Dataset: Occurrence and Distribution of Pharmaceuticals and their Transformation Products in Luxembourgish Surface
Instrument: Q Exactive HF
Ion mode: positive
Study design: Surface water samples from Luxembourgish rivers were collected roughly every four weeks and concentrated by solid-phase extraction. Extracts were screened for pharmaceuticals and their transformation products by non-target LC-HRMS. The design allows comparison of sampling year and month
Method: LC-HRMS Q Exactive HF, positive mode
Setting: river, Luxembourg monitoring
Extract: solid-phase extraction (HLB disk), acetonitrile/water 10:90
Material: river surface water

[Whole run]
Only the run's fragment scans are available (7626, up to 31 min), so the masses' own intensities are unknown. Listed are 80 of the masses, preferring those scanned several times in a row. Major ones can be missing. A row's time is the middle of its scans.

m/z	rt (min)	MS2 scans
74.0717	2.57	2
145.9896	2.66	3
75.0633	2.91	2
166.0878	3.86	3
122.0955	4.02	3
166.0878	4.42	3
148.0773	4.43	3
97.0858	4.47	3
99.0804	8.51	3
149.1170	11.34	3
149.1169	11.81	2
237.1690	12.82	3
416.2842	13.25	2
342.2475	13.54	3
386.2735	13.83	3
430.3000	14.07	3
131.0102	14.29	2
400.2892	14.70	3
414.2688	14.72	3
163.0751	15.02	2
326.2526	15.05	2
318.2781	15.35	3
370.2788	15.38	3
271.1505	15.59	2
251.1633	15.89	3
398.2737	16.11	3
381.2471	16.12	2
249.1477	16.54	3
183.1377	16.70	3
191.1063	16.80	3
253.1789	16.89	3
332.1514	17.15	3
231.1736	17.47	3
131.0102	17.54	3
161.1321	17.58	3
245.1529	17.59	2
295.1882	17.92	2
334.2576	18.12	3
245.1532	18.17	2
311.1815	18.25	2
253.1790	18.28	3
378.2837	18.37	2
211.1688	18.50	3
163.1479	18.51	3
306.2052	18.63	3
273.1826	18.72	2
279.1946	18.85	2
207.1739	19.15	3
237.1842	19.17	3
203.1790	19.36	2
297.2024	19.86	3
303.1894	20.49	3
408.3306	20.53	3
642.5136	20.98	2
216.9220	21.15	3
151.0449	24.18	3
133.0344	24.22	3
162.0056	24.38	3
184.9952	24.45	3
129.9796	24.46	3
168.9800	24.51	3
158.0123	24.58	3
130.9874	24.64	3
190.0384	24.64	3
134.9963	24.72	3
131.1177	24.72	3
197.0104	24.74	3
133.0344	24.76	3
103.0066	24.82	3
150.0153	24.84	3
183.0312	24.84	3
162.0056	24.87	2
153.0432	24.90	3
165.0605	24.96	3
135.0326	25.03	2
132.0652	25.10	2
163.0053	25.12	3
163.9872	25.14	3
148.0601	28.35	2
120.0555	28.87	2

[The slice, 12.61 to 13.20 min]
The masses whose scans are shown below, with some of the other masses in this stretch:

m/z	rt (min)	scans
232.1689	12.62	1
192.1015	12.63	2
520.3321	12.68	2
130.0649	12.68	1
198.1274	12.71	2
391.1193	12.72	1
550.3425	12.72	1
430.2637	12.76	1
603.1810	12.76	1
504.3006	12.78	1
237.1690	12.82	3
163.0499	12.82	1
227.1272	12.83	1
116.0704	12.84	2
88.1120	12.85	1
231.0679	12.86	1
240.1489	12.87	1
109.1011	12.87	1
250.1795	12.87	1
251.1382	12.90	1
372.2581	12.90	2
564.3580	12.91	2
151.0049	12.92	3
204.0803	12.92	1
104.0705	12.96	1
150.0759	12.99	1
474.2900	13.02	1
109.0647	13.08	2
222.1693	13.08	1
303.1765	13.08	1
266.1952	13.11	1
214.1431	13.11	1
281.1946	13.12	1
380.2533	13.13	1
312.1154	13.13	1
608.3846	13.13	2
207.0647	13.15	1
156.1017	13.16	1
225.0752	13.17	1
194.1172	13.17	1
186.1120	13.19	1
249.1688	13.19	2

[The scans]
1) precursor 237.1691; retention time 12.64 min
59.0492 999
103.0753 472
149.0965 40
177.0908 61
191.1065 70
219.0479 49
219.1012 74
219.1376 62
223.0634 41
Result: Ion C11H25O5+, likely [M+H]+ of C11H24O5; structure open.
Fragment ions:
- 59.0492 C3H7O+
- 103.0753 C5H11O2+
- 149.0965 C10H13O+

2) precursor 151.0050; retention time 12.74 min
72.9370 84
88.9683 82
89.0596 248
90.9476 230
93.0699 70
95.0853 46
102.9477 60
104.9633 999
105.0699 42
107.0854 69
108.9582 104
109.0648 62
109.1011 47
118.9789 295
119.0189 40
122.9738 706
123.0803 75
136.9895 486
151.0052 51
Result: Reads as inorganic or metal-containing ion.

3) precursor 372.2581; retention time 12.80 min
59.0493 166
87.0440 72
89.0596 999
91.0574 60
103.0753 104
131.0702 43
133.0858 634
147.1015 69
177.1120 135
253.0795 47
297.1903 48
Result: Ion C16H38NO8+, likely [M+NH4]+ of C16H34O8; structure open.
Structure candidates for C16H34O8 [M+NH4]+, most likely first:
- COCCOCCOCCOCCOCCOCCOCCOC: 8%
- CC(O)COC(C)COCCOCCOCCOCCOCCO (in silico): 6%
- OCCCOCCOCCOCCOCCOCCOCCCO: 4%
- something else: 82%
Fragment ions:
- 59.0493 C3H7O+
- 87.0440 C4H7O2+
- 89.0596 C4H9O2+
- 103.0753 C5H11O2+
- 131.0702 C6H11O3+
- 133.0858 C6H13O3+
- 147.1015 C7H15O3+
- 177.1120 C8H17O4+
- 297.1903 C13H29O7+ (loss of C3H9NO)

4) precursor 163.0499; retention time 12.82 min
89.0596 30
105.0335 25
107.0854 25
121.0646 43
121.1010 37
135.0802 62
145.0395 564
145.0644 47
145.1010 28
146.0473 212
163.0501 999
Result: Ion C8H7N2O2+, likely [M+H]+ of C8H6N2O2; structure open.
Fragment ions:
- 105.0335 C7H5O+ (loss of CH2N2O)
- 145.0395 C8H5N2O+ (loss of H2O)
- 146.0473 C8H6N2O+•
- 163.0501 C8H7N2O2+ (precursor)

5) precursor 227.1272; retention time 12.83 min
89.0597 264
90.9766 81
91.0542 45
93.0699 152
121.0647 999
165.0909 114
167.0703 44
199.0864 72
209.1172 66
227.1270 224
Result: Ion C12H19O4+, likely [M+H]+ of C12H18O4; structure open.
Structure candidates for C12H18O4 [M+H]+, most likely first:
- 2-[2-(2-phenoxyethoxy)ethoxy]ethanol, OCCOCCOCCOc1ccccc1: 42%
- something else: 58%
Fragment ions:
- 89.0597 C4H9O2+
- 91.0542 C7H7+
- 93.0699 C7H9+
- 121.0647 C8H9O+
- 165.0909 C10H13O2+ (loss of C2H6O2)
- 167.0703 C9H11O3+ (loss of C3H8O)
- 209.1172 C12H17O3+ (loss of H2O)
- 227.1270 C12H19O4+ (precursor)

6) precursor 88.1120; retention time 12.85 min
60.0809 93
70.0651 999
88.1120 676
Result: The ion is C5H14N+.

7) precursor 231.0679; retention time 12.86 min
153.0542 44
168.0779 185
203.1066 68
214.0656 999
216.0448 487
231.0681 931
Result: Ion C10H15O4S+, likely [M+H]+ of C10H14O4S; structure open. Likely class: Benzene and substituted derivatives.
Structure candidates for C10H14O4S [M+H]+, most likely first:
- 1,2,3-trimethoxy-5-methylsulfinylbenzene, COc1cc(S(C)=O)cc(OC)c1OC: 14%
- COc1cc(OC)c([S+](C)[O-])cc1OC (in silico): 9%
- COc1cc([S+](C)[O-])c(C)c(O)c1OC (in silico): 3%
- something else: 74%
Fragment ions:
- 153.0542 C8H9O3+ (loss of C2H6OS)
- 168.0779 C9H12O3+•
- 214.0656 C10H14O3S+•
- 216.0448 C9H12O4S+•
- 231.0681 C10H15O4S+ (precursor)

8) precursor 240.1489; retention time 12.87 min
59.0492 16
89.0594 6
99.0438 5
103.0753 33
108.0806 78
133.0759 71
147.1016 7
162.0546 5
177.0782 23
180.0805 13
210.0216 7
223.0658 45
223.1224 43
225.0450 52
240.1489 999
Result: Likely Ditolylguanidine, Cc1ccccc1N=C(N)Nc1ccccc1C (C15H17N3, [M+H]+). Likely class: Benzene and substituted derivatives.
Structure candidates for C15H17N3 [M+H]+, most likely first:
- Ditolylguanidine, Cc1ccccc1N=C(N)Nc1ccccc1C: 90%
- 1,2-bis(4-methylphenyl)guanidine, Cc1ccc(N=C(N)Nc2ccc(C)cc2)cc1: 3%
- something else: 7%
Fragment ions:
- 108.0806 C7H10N+
- 133.0759 C8H9N2+
- 180.0805 C13H10N+ (loss of C2H8N2)
- 223.1224 C15H15N2+ (loss of NH3)
- 240.1489 C15H18N3+ (precursor)

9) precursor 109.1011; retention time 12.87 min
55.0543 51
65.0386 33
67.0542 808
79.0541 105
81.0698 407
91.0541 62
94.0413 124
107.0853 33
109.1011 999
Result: The ion is C8H13+.
Fragment ions:
- 55.0543 C4H7+ (loss of C4H6)
- 65.0386 C5H5+ (loss of C3H8)
- 67.0542 C5H7+ (loss of C3H6)
- 79.0541 C6H7+ (loss of C2H6)
- 81.0698 C6H9+ (loss of C2H4)
- 109.1011 C8H13+ (precursor)

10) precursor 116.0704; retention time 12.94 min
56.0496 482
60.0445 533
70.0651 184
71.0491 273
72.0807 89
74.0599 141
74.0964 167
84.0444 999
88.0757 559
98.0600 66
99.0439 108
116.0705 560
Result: The ion is C5H10NO2+.
Fragment ions:
- 56.0496 C3H6N+ (loss of C2H4O2)
- 60.0445 C2H6NO+ (loss of C3H4O)
- 70.0651 C4H8N+ (loss of CH2O2)
- 71.0491 C4H7O+ (loss of CH3NO)
- 72.0807 C4H10N+ (loss of CO2)
- 74.0599 C3H8NO+ (loss of C2H2O)
- 84.0444 C4H6NO+ (loss of CH4O)
- 88.0757 C4H10NO+ (loss of CO)
- 98.0600 C5H8NO+ (loss of H2O)
- 99.0439 C5H7O2+ (loss of NH3)
- 116.0705 C5H10NO2+ (precursor)

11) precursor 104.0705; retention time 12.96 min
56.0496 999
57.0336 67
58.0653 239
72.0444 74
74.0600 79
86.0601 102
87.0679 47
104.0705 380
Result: The ion is C4H10NO2+. May be an in-source fragment.
Fragment ions:
- 56.0496 C3H6N+ (loss of CH4O2)
- 57.0336 C3H5O+ (loss of CH5NO)
- 58.0653 C3H8N+ (loss of CH2O2)
- 72.0444 C3H6NO+ (loss of CH4O)
- 74.0600 C3H8NO+ (loss of CH2O)
- 86.0601 C4H8NO+ (loss of H2O)
- 104.0705 C4H10NO2+ (precursor)

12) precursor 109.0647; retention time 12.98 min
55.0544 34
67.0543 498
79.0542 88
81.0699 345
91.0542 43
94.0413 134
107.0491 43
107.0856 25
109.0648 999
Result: The ion is C7H9O+.
Fragment ions:
- 55.0544 C4H7+ (loss of C3H2O)
- 67.0543 C5H7+ (loss of C2H2O)
- 79.0542 C6H7+ (loss of CH2O)
- 81.0699 C6H9+ (loss of CO)
- 91.0542 C7H7+ (loss of H2O)
- 94.0413 C6H6O+•
- 109.0648 C7H9O+ (precursor)

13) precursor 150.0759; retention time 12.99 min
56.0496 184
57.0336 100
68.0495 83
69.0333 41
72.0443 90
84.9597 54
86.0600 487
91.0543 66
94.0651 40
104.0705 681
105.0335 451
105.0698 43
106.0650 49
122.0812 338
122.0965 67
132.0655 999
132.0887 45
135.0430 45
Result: Ion C5H12NO4+, likely [M+H]+ of C5H11NO4; structure open. Likely class: Carboxylic acids and derivatives.
Structure candidates for C5H11NO4 [M+H]+, most likely first:
- N-[1,3-dihydroxy-2-(hydroxymethyl)propan-2-yl]formamide, O=CNC(CO)(CO)CO: 48%
- N-(2,3,4-trihydroxybutyl)formamide, O=CNCC(O)C(O)CO: 10%
- something else: 42%
Fragment ions:
- 56.0496 C3H6N+ (loss of C2H6O4)
- 57.0336 C3H5O+ (loss of C2H7NO3)
- 68.0495 C4H6N+
- 69.0333 C4H5O+
- 72.0443 C3H6NO+ (loss of C2H6O3)
- 86.0600 C4H8NO+ (loss of CH2O2 + H2O)
- 104.0705 C4H10NO2+ (loss of CH2O2)
- 122.0812 C4H12NO3+ (loss of CO)
- 132.0655 C5H10NO3+ (loss of H2O)

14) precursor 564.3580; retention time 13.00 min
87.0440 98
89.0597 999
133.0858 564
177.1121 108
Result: C24H50O13, [M+NH4]+: dodecaethylene glycol or an isomer (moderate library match). OCCOCCOCCOCCOCCOCCOCCOCCOCCOCCOCCOCCO.
Fragment ions:
- 87.0440 C4H7O2+
- 89.0597 C4H9O2+
- 133.0858 C6H13O3+
- 177.1121 C8H17O4+

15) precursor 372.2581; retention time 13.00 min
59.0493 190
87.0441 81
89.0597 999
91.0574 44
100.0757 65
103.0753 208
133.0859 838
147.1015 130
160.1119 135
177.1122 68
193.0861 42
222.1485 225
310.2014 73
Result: Ion C16H38NO8+, likely [M+NH4]+ of C16H34O8; structure open. Likely class: Organooxygen compounds.
Structure candidates for C16H34O8 [M+NH4]+, most likely first:
- COCCOCCOCCOCCOCCOCCOCCOC: 8%
- CC(O)COC(C)COCCOCCOCCOCCOCCO (in silico): 6%
- OCCCOCCOCCOCCOCCOCCOCCCO: 4%
- something else: 82%
Fragment ions:
- 59.0493 C3H7O+
- 87.0441 C4H7O2+
- 89.0597 C4H9O2+
- 103.0753 C5H11O2+
- 133.0859 C6H13O3+
- 147.1015 C7H15O3+
- 160.1119 C11H14N+
- 177.1122 C8H17O4+
- 193.0861 C11H13O3+

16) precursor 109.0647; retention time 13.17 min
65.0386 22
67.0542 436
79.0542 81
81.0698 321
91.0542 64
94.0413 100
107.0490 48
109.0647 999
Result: The ion is C7H9O+.
Fragment ions:
- 65.0386 C5H5+ (loss of C2H4O)
- 67.0542 C5H7+ (loss of C2H2O)
- 79.0542 C6H7+ (loss of CH2O)
- 81.0698 C6H9+ (loss of CO)
- 91.0542 C7H7+ (loss of H2O)
- 94.0413 C6H6O+•
- 109.0647 C7H9O+ (precursor)

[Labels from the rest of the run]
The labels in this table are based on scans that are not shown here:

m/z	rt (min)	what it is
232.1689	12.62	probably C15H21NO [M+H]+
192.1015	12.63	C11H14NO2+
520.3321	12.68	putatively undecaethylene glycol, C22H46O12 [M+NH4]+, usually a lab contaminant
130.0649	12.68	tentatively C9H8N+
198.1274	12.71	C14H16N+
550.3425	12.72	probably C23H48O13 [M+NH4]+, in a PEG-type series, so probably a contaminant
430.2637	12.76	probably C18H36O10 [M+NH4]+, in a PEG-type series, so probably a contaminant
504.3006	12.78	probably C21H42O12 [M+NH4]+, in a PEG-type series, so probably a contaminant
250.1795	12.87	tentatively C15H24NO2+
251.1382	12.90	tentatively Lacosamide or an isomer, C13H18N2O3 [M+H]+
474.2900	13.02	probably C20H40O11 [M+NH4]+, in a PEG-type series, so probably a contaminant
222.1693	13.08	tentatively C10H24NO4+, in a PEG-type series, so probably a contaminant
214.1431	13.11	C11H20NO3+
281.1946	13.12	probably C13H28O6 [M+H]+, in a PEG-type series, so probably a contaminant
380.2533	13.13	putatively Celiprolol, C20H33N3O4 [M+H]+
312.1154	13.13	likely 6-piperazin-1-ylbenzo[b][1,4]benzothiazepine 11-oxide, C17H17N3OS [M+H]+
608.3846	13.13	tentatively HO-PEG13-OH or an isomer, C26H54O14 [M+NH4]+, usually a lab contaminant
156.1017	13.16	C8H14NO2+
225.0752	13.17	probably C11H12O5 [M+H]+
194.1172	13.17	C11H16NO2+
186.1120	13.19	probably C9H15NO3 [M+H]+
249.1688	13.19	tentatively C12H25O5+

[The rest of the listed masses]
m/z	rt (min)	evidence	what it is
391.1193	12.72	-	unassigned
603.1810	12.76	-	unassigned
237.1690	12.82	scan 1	probably C11H24O5 [M+H]+, in a PEG-type series, so probably a contaminant
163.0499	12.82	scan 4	probably C8H6N2O2 [M+H]+
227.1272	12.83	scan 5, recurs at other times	probably C12H18O4 [M+H]+ (perhaps background, or a peak's tail)
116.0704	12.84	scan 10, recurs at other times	C5H10NO2+ (perhaps background, or a peak's tail)
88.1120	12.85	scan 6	probably C5H14N+
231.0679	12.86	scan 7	probably C10H14O4S [M+H]+
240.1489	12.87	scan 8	likely Ditolylguanidine, C15H17N3 [M+H]+, usually a lab contaminant
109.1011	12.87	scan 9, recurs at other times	C8H13+ (perhaps background, or a peak's tail)
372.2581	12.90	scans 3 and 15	probably C16H34O8 [M+NH4]+, in a PEG-type series, so probably a contaminant
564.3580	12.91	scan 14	tentatively dodecaethylene glycol or an isomer, C24H50O13 [M+NH4]+, usually a lab contaminant
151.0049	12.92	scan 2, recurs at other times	probably an inorganic or metal-containing ion (perhaps background, or a peak's tail)
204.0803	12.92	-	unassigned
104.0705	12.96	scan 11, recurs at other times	C4H10NO2+ (perhaps background, or a peak's tail)
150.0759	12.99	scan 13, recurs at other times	probably C5H11NO4 [M+H]+ (perhaps background, or a peak's tail)
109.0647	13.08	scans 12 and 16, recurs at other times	C7H9O+ (perhaps background, or a peak's tail)
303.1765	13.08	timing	probably [M+Na]+ of the molecule that gives 281.1946 (C13H28O6), in a PEG-type series, so probably a contaminant
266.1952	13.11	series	probably an ethoxylated polymer, one of a series with steps of C2H4O
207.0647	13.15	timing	probably [M+H-H2O]+ of the molecule that gives 225.0752 (C11H12O5)

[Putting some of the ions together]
- At 13.12 min, 2 masses probably come from one molecule, C13H28O6, in a PEG-type series, so probably a contaminant: 281.1946 [M+H]+ and 303.1765 [M+Na]+.
- At 13.17 min, 2 masses probably come from one molecule, C11H12O5: 225.0752 [M+H]+ and 207.0647 [M+H-H2O]+.